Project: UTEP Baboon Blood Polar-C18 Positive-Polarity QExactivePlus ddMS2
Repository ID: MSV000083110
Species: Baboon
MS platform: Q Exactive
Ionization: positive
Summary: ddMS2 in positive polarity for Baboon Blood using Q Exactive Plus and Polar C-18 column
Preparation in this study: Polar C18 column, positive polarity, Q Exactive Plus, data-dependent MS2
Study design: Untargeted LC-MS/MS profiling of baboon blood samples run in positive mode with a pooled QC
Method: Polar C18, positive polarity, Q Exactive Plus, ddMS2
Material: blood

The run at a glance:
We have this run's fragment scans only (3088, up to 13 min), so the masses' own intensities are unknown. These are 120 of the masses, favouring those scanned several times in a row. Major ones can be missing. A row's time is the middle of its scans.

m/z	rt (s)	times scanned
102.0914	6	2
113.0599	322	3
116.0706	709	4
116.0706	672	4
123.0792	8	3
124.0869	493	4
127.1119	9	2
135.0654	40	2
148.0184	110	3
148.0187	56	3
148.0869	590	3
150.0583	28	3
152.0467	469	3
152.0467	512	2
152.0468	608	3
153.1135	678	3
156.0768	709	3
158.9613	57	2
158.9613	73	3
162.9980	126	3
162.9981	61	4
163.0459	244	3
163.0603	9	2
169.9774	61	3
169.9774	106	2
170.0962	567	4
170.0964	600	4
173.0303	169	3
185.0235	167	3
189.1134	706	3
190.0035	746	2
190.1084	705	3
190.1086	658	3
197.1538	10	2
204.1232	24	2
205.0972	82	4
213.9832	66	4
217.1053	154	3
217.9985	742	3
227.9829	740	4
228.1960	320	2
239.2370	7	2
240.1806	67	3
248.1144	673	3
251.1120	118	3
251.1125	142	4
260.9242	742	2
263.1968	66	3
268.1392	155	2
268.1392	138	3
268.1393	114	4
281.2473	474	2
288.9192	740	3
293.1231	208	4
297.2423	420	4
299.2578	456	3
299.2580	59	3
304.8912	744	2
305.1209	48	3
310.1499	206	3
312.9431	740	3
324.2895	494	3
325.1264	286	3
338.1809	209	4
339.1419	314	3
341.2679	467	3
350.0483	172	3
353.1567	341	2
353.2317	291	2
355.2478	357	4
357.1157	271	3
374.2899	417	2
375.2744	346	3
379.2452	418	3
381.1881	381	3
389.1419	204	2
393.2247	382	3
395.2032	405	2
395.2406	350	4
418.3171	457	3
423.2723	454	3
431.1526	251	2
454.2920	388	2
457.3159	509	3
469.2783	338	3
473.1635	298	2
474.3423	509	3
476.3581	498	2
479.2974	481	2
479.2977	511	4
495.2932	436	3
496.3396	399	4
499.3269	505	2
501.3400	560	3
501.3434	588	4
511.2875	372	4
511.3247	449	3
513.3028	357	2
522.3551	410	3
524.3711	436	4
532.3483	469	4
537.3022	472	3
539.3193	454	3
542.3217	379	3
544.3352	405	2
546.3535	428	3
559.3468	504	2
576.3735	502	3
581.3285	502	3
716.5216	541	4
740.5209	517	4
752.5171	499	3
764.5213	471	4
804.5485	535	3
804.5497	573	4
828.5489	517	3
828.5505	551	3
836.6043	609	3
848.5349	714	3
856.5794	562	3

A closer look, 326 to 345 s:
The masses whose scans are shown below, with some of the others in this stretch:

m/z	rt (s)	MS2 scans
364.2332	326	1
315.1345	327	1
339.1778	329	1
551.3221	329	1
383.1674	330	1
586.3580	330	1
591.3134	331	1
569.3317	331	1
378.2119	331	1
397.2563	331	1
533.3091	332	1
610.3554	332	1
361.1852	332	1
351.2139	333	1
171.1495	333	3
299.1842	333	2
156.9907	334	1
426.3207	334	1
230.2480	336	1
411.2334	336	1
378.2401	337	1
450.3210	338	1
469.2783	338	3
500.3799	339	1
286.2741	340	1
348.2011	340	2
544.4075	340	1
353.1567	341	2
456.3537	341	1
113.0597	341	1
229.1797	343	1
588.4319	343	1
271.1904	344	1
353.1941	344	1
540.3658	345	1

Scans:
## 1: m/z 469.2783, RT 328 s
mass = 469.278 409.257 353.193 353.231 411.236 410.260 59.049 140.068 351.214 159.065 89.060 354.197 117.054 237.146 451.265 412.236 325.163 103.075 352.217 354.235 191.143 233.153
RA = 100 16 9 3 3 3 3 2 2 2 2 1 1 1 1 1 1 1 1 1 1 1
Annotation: Ion C23H42NaO8+, likely [M+Na]+ of C23H42O8; structure open. A better scan would help confirm this.
Annotated peaks: 59.049 C3H7O+ | 89.060 C4H9O2+ | 103.075 C5H11O2+ | 117.054 C5H9O3+ | 159.065 C7H11O4+ | 237.146 C12H22NaO3+ | 325.163 C15H26NaO6+ | 351.214 C18H32NaO5+ | 353.193 C17H30NaO6+ | 409.257 C21H38NaO6+ | 451.265 C23H40NaO7+ | 469.278 C23H42NaO8+ (precursor)

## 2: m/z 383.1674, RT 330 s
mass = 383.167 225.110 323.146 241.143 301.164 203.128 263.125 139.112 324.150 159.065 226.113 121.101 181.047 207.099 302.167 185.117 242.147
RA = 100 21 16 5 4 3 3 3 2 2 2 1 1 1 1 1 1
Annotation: Best ion formula, uncertain: C17H28NaO8+.
Annotated peaks: 121.101 C9H13+ | 139.112 C9H15O+ | 159.065 C7H11O4+ | 181.047 C7H10NaO4+ | 203.128 C10H19O4+ | 207.099 C10H16NaO3+ | 225.110 C10H18NaO4+ | 241.143 C13H21O4+ | 263.125 C13H20NaO4+ | 301.164 C15H25O6+ | 323.146 C15H24NaO6+ | 383.167 C17H28NaO8+ (precursor)

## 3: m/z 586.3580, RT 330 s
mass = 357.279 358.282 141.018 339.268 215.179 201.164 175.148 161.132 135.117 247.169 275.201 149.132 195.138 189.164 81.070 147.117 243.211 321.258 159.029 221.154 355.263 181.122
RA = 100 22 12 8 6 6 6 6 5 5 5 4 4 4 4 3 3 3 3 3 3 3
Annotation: Ion C30H52NO10+, likely [M+NH4]+ of C30H48O10; structure open. Class: Steroids and steroid derivatives.
Chance of each structure for C30H48O10 [M+NH4]+: CC(CCC(=O)O)C1CCC2C3C(O)CC4CC(OC5OC(C(=O)O)C(O)C(O)C5O)CCC4(C)C3CCC12C: 14% | chenodeoxycholoyl-24-O-(beta-glucuronate), CC(CCC(=O)OC1OC(C(=O)O)C(O)C(O)C1O)C1CCC2C3C(O)CC4CC(O)CCC4(C)C3CCC12C: 11% | hyodeoxycholate 6-O-(beta-glucuronate), CC(CCC(=O)O)C1CCC2C3CC(OC4OC(C(=O)O)C(O)C(O)C4O)C4CC(O)CCC4(C)C3CCC12C: 6% | deoxycholic acid 3-glucuronide, CC(CCC(=O)O)C1CCC2C3CCC4CC(OC5OC(C(=O)O)C(O)C(O)C5O)CCC4(C)C3CC(O)C12C: 5% | none of these: 64%
Annotated peaks: 135.117 C10H15+ | 141.018 C6H5O4+ | 149.132 C11H17+ | 161.132 C12H17+ | 175.148 C13H19+ | 195.138 C12H19O2+ | 201.164 C15H21+ | 215.179 C16H23+ | 247.169 C16H23O2+ | 275.201 C18H27O2+ | 357.279 C24H37O2+

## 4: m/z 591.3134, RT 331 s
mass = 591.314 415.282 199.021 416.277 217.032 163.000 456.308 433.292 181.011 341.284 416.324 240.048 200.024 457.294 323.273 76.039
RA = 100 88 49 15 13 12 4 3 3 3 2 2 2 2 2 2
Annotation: Elutes with scan 3, and together they fit one molecule, C30H48O10, as [M+NH4]+ there and [M+Na]+ here. The ion is then C30H48NaO10+.
Chance of each structure for C30H48O10 [M+Na]+: chenodeoxycholoyl-24-O-(beta-glucuronate), CC(CCC(=O)OC1OC(C(=O)O)C(O)C(O)C1O)C1CCC2C3C(O)CC4CC(O)CCC4(C)C3CCC12C: 18% | hyodeoxycholate 6-O-(beta-glucuronate), CC(CCC(=O)O)C1CCC2C3CC(OC4OC(C(=O)O)C(O)C(O)C4O)C4CC(O)CCC4(C)C3CCC12C: 10% | CC(CCC(=O)O)C1CCC2C3C(O)CC4CC(OC5OC(C(=O)O)C(O)C(O)C5O)CCC4(C)C3CCC12C: 7% | deoxycholoyl-24-O-(beta-glucuronate), CC(CCC(=O)OC1OC(C(=O)O)C(O)C(O)C1O)C1CCC2C3CCC4CC(O)CCC4(C)C3CC(O)C12C: 7% | none of these: 58%
Annotated peaks: 163.000 C6H4NaO4+ | 199.021 C6H8NaO6+ | 217.032 C6H10NaO7+ | 415.282 C24H40NaO4+ | 591.314 C30H48NaO10+ (precursor)

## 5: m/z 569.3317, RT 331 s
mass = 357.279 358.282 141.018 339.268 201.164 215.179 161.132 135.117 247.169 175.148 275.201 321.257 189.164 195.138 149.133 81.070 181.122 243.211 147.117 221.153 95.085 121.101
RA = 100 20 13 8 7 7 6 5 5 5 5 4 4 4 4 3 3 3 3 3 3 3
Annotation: Elutes with scan 3, and together they fit one molecule, C30H48O10, as [M+NH4]+ there and [M+H]+ here. Neutral formula C30H48O10 ([M+H]+); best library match 23-carboxy-7-hydroxy-24-norcholan-3-yl b-D-glucopyranosiduronic acid, SMILES CC(CCC(=O)O)C1CCC2C3C(O)CC4CC(OC5OC(C(=O)O)C(O)C(O)C5O)CCC4(C)C3CCC12C. The spectrum does not separate it from CC(CCC(=O)O)C1CCC2C3CCC4CC(OC5OC(C(=O)O)C(O)C(O)C5O)CCC4(C)C3CC(O)C12C. Class: Lipids and lipid-like molecules > Steroids and steroid derivatives.
Annotated peaks: 121.101 C9H13+ | 135.117 C10H15+ | 141.018 C6H5O4+ | 147.117 C11H15+ | 149.133 C11H17+ | 161.132 C12H17+ | 175.148 C13H19+ | 181.122 C11H17O2+ | 189.164 C14H21+ | 195.138 C12H19O2+ | 201.164 C15H21+ | 215.179 C16H23+ | 221.153 C14H21O2+ | 243.211 C18H27+ | 247.169 C16H23O2+ | 275.201 C18H27O2+ | 339.268 C24H35O+ | 357.279 C24H37O2+

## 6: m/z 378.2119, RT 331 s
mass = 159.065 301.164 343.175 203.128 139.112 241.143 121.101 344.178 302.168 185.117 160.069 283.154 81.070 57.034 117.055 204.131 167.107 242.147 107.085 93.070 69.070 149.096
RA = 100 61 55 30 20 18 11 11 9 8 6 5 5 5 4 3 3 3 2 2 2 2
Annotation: Best ion formula, uncertain: C17H32NO8+.
Annotated peaks: 57.034 C3H5O+ | 81.070 C6H9+ | 121.101 C9H13+ | 139.112 C9H15O+ | 159.065 C7H11O4+ | 185.117 C10H17O3+ | 203.128 C10H19O4+ | 241.143 C13H21O4+ | 283.154 C15H23O5+ | 301.164 C15H25O6+ | 343.175 C17H27O7+

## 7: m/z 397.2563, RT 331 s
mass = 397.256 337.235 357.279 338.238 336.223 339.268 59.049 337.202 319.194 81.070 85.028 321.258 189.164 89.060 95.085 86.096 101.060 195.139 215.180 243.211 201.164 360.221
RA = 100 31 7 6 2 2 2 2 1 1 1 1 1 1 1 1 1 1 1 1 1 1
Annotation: Ion C20H38NaO6+, likely [M+Na]+ of C20H38O6; structure open.
Annotated peaks: 59.049 C3H7O+ | 337.235 C18H34NaO4+ | 397.256 C20H38NaO6+ (precursor)

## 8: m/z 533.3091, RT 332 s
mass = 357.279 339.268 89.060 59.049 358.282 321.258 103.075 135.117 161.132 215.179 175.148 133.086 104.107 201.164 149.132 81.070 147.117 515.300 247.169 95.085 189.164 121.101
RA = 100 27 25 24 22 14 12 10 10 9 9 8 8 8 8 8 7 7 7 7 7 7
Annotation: Ion formula C30H45O8+; adduct and structure open. Class: Steroids and steroid derivatives.
Annotated peaks: 59.049 C3H7O+ | 81.070 C6H9+ | 95.085 C7H11+ | 103.075 C5H11O2+ | 121.101 C9H13+ | 135.117 C10H15+ | 147.117 C11H15+ | 149.132 C11H17+ | 161.132 C12H17+ | 175.148 C13H19+ | 189.164 C14H21+ | 201.164 C15H21+ | 215.179 C16H23+ | 247.169 C16H23O2+ | 321.258 C24H33+ | 339.268 C24H35O+ | 357.279 C24H37O2+ | 515.300 C30H43O7+

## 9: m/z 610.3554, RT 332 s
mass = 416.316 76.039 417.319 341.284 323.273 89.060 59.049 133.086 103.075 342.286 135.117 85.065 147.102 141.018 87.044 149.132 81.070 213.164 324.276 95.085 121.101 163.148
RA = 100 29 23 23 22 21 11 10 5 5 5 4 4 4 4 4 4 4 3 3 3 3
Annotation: Tentatively CC(CCC(=O)NCC(=O)O)C1CCC2C3CCC4CC(OC5OC(C(=O)O)C(O)C(O)C5O)CCC4(C)C3CCC12C or a related isomer (C32H51NO10, [M+H]+). Class: Steroids and steroid derivatives.
Chance of each structure for C32H51NO10 [M+H]+: CC(CCC(=O)NCC(=O)O)C1CCC2C3CCC4CC(OC5OC(C(=O)O)C(O)C(O)C5O)CCC4(C)C3CCC12C: 33% | CC(CCC(=O)NCC(=O)O)C1CCC2C3CCC4CC(OC(=O)C(O)C(O)C(O)C(O)C=O)CCC4(C)C3CCC12C (in silico): 4% | none of these: 63%
Annotated peaks: 59.049 C3H7O+ | 76.039 C2H6NO2+ | 85.065 C5H9O+ | 89.060 C4H9O2+ | 103.075 C5H11O2+ | 133.086 C6H13O3+ | 135.117 C10H15+ | 147.102 C7H15O3+ | 323.273 C24H35+ | 341.284 C24H37O+ | 416.316 C26H42NO3+

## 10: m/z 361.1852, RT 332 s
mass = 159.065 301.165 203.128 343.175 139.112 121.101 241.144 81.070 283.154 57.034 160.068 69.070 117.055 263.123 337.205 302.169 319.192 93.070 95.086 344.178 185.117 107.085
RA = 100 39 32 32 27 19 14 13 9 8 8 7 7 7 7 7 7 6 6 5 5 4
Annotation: Ion formula C17H29O8+; adduct and structure open. Class: Glycerolipids.
Annotated peaks: 57.034 C3H5O+ | 69.070 C5H9+ | 81.070 C6H9+ | 93.070 C7H9+ | 95.086 C7H11+ | 107.085 C8H11+ | 117.055 C5H9O3+ | 121.101 C9H13+ | 139.112 C9H15O+ | 159.065 C7H11O4+ | 185.117 C10H17O3+ | 203.128 C10H19O4+ | 241.144 C13H21O4+ | 283.154 C15H23O5+ | 301.165 C15H25O6+ | 343.175 C17H27O7+

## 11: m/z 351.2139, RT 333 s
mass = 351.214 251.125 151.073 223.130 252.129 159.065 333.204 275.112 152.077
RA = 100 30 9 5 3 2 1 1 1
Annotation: Ion C18H32NaO5+, likely [M+Na]+ of C18H32O5; structure open.
Annotated peaks: 151.073 C7H12NaO2+ | 159.065 C7H11O4+ | 223.130 C11H20NaO3+ | 251.125 C12H20NaO4+ | 351.214 C18H32NaO5+ (precursor)

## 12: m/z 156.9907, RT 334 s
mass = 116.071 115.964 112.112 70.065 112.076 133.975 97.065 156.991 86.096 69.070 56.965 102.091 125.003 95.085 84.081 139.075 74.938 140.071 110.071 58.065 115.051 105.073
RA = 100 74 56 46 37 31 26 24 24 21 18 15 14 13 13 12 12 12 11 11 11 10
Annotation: Not annotated.

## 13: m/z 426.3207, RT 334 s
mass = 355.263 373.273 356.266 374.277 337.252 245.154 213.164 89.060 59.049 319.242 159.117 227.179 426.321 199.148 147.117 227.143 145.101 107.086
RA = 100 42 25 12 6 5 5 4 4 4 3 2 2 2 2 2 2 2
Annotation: Level 2: cholic acid | C24H40O5 | [M+NH4]+ | CC(CCC(=O)O)C1CCC2C3C(O)CC4CC(O)CCC4(C)C3CC(O)C12C. Compound class: Lipids and lipid-like molecules > Steroids and steroid derivatives.
Annotated peaks: 107.086 C8H11+ | 145.101 C11H13+ | 147.117 C11H15+ | 159.117 C12H15+ | 199.148 C15H19+ | 213.164 C16H21+ | 227.143 C16H19O+ | 227.179 C17H23+ | 337.252 C24H33O+ | 355.263 C24H35O2+ | 373.273 C24H37O3+ | 426.321 C24H44NO5+ (precursor)

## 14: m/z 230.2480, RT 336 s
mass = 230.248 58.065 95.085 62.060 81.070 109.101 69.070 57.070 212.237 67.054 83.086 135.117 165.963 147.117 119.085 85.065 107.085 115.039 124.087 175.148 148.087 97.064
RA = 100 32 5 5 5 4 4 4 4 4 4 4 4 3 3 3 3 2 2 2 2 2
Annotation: Ion formula C14H32NO+; adduct and structure open.
Annotated peaks: 57.070 C4H9+ | 58.065 C3H8N+ | 62.060 C2H8NO+ | 67.054 C5H7+ | 69.070 C5H9+ | 81.070 C6H9+ | 83.086 C6H11+ | 85.065 C5H9O+ | 95.085 C7H11+ | 109.101 C8H13+ | 212.237 C14H30N+ | 230.248 C14H32NO+ (precursor)

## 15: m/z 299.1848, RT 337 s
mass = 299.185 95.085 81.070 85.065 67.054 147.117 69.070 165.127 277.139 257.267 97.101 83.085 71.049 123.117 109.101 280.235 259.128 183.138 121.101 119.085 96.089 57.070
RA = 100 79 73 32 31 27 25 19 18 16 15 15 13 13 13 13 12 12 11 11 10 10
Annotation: Ion formula C16H27O5+; adduct and structure open.
Annotated peaks: 57.070 C4H9+ | 67.054 C5H7+ | 69.070 C5H9+ | 71.049 C4H7O+ | 81.070 C6H9+ | 83.085 C6H11+ | 85.065 C5H9O+ | 95.085 C7H11+ | 97.101 C7H13+ | 109.101 C8H13+ | 119.085 C9H11+ | 121.101 C9H13+ | 123.117 C9H15+ | 147.117 C11H15+ | 165.127 C11H17O+ | 183.138 C11H19O2+ | 299.185 C16H27O5+ (precursor)

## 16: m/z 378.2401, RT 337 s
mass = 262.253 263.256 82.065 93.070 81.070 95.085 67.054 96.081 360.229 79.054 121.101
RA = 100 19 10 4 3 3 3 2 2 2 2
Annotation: Ion formula C18H37NO5P+; adduct and structure open.

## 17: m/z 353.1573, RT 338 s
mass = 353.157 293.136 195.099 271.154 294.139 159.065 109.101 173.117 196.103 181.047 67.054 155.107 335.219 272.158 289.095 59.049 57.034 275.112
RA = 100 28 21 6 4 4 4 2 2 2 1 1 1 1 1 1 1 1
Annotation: Ion C16H26NaO7+, likely [M+Na]+ of C16H26O7; structure open. Class: Glycerolipids.
Annotated peaks: 67.054 C5H7+ | 109.101 C8H13+ | 155.107 C9H15O2+ | 159.065 C7H11O4+ | 173.117 C9H17O3+ | 181.047 C7H10NaO4+ | 195.099 C9H16NaO3+ | 271.154 C14H23O5+ | 293.136 C14H22NaO5+ | 353.157 C16H26NaO7+ (precursor)

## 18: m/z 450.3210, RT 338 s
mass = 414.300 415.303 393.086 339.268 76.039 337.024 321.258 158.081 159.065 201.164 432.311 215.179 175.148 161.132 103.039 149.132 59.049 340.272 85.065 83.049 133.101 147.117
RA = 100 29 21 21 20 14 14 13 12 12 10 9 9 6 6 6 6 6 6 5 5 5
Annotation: Formula C26H43NO5, ion [M+H]+. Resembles Glycoursodeoxycholic acid (CC(CCC(=O)NCC(=O)O)C1CCC2C3C(O)CC4CC(O)CCC4(C)C3CCC12C) but not peak for peak; possibly an isomer. Ambiguous: glycodeoxycholic acid (CC(CCC(=O)NCC(=O)O)C1CCC2C3CCC4CC(O)CCC4(C)C3CC(O)C12C) fits too. Class: Lipids and lipid-like molecules > Steroids and steroid derivatives.
Annotated peaks: 76.039 C2H6NO2+ | 85.065 C5H9O+ | 133.101 C10H13+ | 147.117 C11H15+ | 149.132 C11H17+ | 158.081 C7H12NO3+ | 161.132 C12H17+ | 175.148 C13H19+ | 201.164 C15H21+ | 215.179 C16H23+ | 321.258 C24H33+ | 339.268 C24H35O+ | 414.300 C26H40NO3+ | 432.311 C26H42NO4+

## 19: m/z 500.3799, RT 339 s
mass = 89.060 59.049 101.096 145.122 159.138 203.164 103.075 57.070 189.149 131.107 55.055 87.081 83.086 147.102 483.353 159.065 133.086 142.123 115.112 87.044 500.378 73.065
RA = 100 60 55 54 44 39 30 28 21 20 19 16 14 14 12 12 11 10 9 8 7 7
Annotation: Tentatively CCCCOCCOCCOCCOCCOCCOCCOCCOCCOCCCC or a related isomer (C24H50O9, [M+NH4]+). Class: Organooxygen compounds.
Chance of each structure for C24H50O9 [M+NH4]+: CCCCOCCOCCOCCOCCOCCOCCOCCOCCOCCCC: 28% | CCCCOCCOCCOCC(C)OCC(C)OCC(C)OCC(C)OCCOCCO (in silico): 3% | none of these: 69%
Annotated peaks: 55.055 C4H7+ | 57.070 C4H9+ | 59.049 C3H7O+ | 73.065 C4H9O+ | 83.086 C6H11+ | 87.044 C4H7O2+ | 87.081 C5H11O+ | 89.060 C4H9O2+ | 101.096 C6H13O+ | 103.075 C5H11O2+ | 115.112 C7H15O+ | 131.107 C7H15O2+ | 133.086 C6H13O3+ | 145.122 C8H17O2+ | 147.102 C7H15O3+ | 159.065 C7H11O4+ | 159.138 C9H19O2+ | 189.149 C10H21O3+ | 203.164 C11H23O3+ | 483.353 C24H51O9+ | 500.378 C24H54NO9+ (precursor)

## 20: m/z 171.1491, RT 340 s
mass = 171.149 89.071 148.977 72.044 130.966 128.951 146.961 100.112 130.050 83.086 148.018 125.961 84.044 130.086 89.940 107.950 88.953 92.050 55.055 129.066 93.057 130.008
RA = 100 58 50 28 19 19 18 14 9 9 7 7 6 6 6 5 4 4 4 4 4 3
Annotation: Tentatively 3-Cyclohexyl-1,1-dimethylurea, CN(C)C(=O)NC1CCCCC1 or a related isomer (C9H18N2O, [M+H]+).

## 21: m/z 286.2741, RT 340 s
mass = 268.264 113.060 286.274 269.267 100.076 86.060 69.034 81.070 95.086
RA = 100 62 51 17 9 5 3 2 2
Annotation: Ion C17H36NO2+, likely [M+H]+ of C17H35NO2; structure open.
Annotated peaks: 86.060 C4H8NO+ | 100.076 C5H10NO+ | 113.060 C6H9O2+ | 268.264 C17H34NO+ | 286.274 C17H36NO2+ (precursor)

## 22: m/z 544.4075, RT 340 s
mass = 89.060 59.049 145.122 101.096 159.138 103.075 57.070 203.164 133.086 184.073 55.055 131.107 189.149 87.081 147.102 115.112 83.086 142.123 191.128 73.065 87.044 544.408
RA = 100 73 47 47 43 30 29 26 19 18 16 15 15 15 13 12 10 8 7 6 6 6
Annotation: Best ion formula, uncertain: C26H58NO10+. A better scan would help confirm this.
Chance of each structure for C26H54O10 [M+NH4]+: CCCCOCCOCCOCCOCCOCCOCCOCCOCCOCCOCCCC: 35% | none of these: 65%
Annotated peaks: 55.055 C4H7+ | 57.070 C4H9+ | 59.049 C3H7O+ | 73.065 C4H9O+ | 83.086 C6H11+ | 87.044 C4H7O2+ | 87.081 C5H11O+ | 89.060 C4H9O2+ | 101.096 C6H13O+ | 103.075 C5H11O2+ | 115.112 C7H15O+ | 131.107 C7H15O2+ | 133.086 C6H13O3+ | 145.122 C8H17O2+ | 147.102 C7H15O3+ | 159.138 C9H19O2+ | 189.149 C10H21O3+ | 191.128 C9H19O4+ | 203.164 C11H23O3+ | 544.408 C26H58NO10+ (precursor)

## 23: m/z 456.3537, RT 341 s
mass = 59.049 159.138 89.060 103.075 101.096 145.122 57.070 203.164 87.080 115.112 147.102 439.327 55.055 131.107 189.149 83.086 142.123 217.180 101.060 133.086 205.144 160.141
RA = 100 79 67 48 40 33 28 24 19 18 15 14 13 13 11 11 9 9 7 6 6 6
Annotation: Ion C22H50NO8+, likely [M+NH4]+ of C22H46O8; structure open. Class: Organooxygen compounds.
Annotated peaks: 55.055 C4H7+ | 57.070 C4H9+ | 59.049 C3H7O+ | 83.086 C6H11+ | 87.080 C5H11O+ | 89.060 C4H9O2+ | 101.060 C5H9O2+ | 101.096 C6H13O+ | 103.075 C5H11O2+ | 115.112 C7H15O+ | 131.107 C7H15O2+ | 133.086 C6H13O3+ | 145.122 C8H17O2+ | 147.102 C7H15O3+ | 159.138 C9H19O2+ | 189.149 C10H21O3+ | 203.164 C11H23O3+ | 205.144 C10H21O4+ | 217.180 C12H25O3+ | 439.327 C22H47O8+

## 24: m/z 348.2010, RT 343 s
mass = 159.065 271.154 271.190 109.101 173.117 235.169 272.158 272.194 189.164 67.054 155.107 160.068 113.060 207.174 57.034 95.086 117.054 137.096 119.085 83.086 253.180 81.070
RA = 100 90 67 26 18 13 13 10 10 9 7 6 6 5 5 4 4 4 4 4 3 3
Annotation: Comes out with scan 17, and the two masses fit one molecule, C16H26O7, as [M+Na]+ there and [M+NH4]+ here. The ion is then C16H30NO7+.
Annotated peaks: 57.034 C3H5O+ | 67.054 C5H7+ | 95.086 C7H11+ | 109.101 C8H13+ | 113.060 C6H9O2+ | 117.054 C5H9O3+ | 155.107 C9H15O2+ | 159.065 C7H11O4+ | 173.117 C9H17O3+ | 189.164 C14H21+ | 207.174 C14H23O+ | 235.169 C15H23O2+ | 271.154 C14H23O5+ | 271.190 C15H27O4+

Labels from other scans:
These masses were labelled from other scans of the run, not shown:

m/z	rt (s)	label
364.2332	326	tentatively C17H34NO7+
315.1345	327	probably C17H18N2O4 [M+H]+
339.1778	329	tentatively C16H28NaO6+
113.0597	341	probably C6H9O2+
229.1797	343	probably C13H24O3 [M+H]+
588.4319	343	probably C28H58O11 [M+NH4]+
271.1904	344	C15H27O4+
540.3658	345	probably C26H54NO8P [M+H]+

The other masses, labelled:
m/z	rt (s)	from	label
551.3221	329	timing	probably [M+H-H2O]+ of the molecule that gives 569.3317 (C30H48O10)
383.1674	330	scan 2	tentatively C17H28NaO8+
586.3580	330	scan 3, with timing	probably [M+NH4]+ of the molecule that gives 569.3317 (C30H48O10)
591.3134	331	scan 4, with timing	probably [M+Na]+ of the molecule that gives 569.3317 (C30H48O10)
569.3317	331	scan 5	putatively 23-carboxy-7-hydroxy-24-norcholan-3-yl b-D-glucopyranosiduronic acid or an isomer, C30H48O10 [M+H]+
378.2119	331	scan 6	tentatively C17H32NO8+
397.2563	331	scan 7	probably C20H38O6 [M+Na]+
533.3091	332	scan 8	C30H45O8+
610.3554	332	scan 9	tentatively CC(CCC(=O)NCC(=O)O)C1CCC2C3CCC4CC(OC5OC(C(=O)O)C(O)C(O)C5O)CCC4(C)C3CCC12C or an isomer, C32H51NO10 [M+H]+
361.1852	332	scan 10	C17H29O8+
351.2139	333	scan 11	probably C18H32O5 [M+Na]+
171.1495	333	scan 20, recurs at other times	tentatively 3-Cyclohexyl-1,1-dimethylurea or an isomer, C9H18N2O [M+H]+ (perhaps background, or a peak's tail)
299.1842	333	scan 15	C16H27O5+
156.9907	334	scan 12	unknown
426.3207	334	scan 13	putatively cholic acid, C24H40O5 [M+NH4]+
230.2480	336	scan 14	C14H32NO+
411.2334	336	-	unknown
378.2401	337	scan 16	probably C18H37NO5P+
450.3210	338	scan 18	tentatively Glycoursodeoxycholic acid or an isomer, C26H43NO5 [M+H]+
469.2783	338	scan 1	probably C23H42O8 [M+Na]+
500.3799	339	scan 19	tentatively CCCCOCCOCCOCCOCCOCCOCCOCCOCCOCCCC or an isomer, C24H50O9 [M+NH4]+, usually a lab contaminant
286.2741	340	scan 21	probably C17H35NO2 [M+H]+
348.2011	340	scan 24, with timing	probably [M+NH4]+ of the molecule that gives 353.1567 (C16H26O7)
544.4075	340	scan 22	tentatively C26H58NO10+
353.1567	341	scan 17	probably C16H26O7 [M+Na]+
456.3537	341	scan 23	probably C22H46O8 [M+NH4]+
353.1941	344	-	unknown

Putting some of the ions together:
- At 331 s, 4 masses probably come from one molecule, putatively 23-carboxy-7-hydroxy-24-norcholan-3-yl b-D-glucopyranosiduronic acid or an isomer (C30H48O10): 569.3317 [M+H]+, 591.3134 [M+Na]+, 586.3580 [M+NH4]+ and 551.3221 [M+H-H2O]+.
- At 341 s, 2 masses probably come from one molecule, C16H26O7: 353.1567 [M+Na]+ and 348.2011 [M+NH4]+.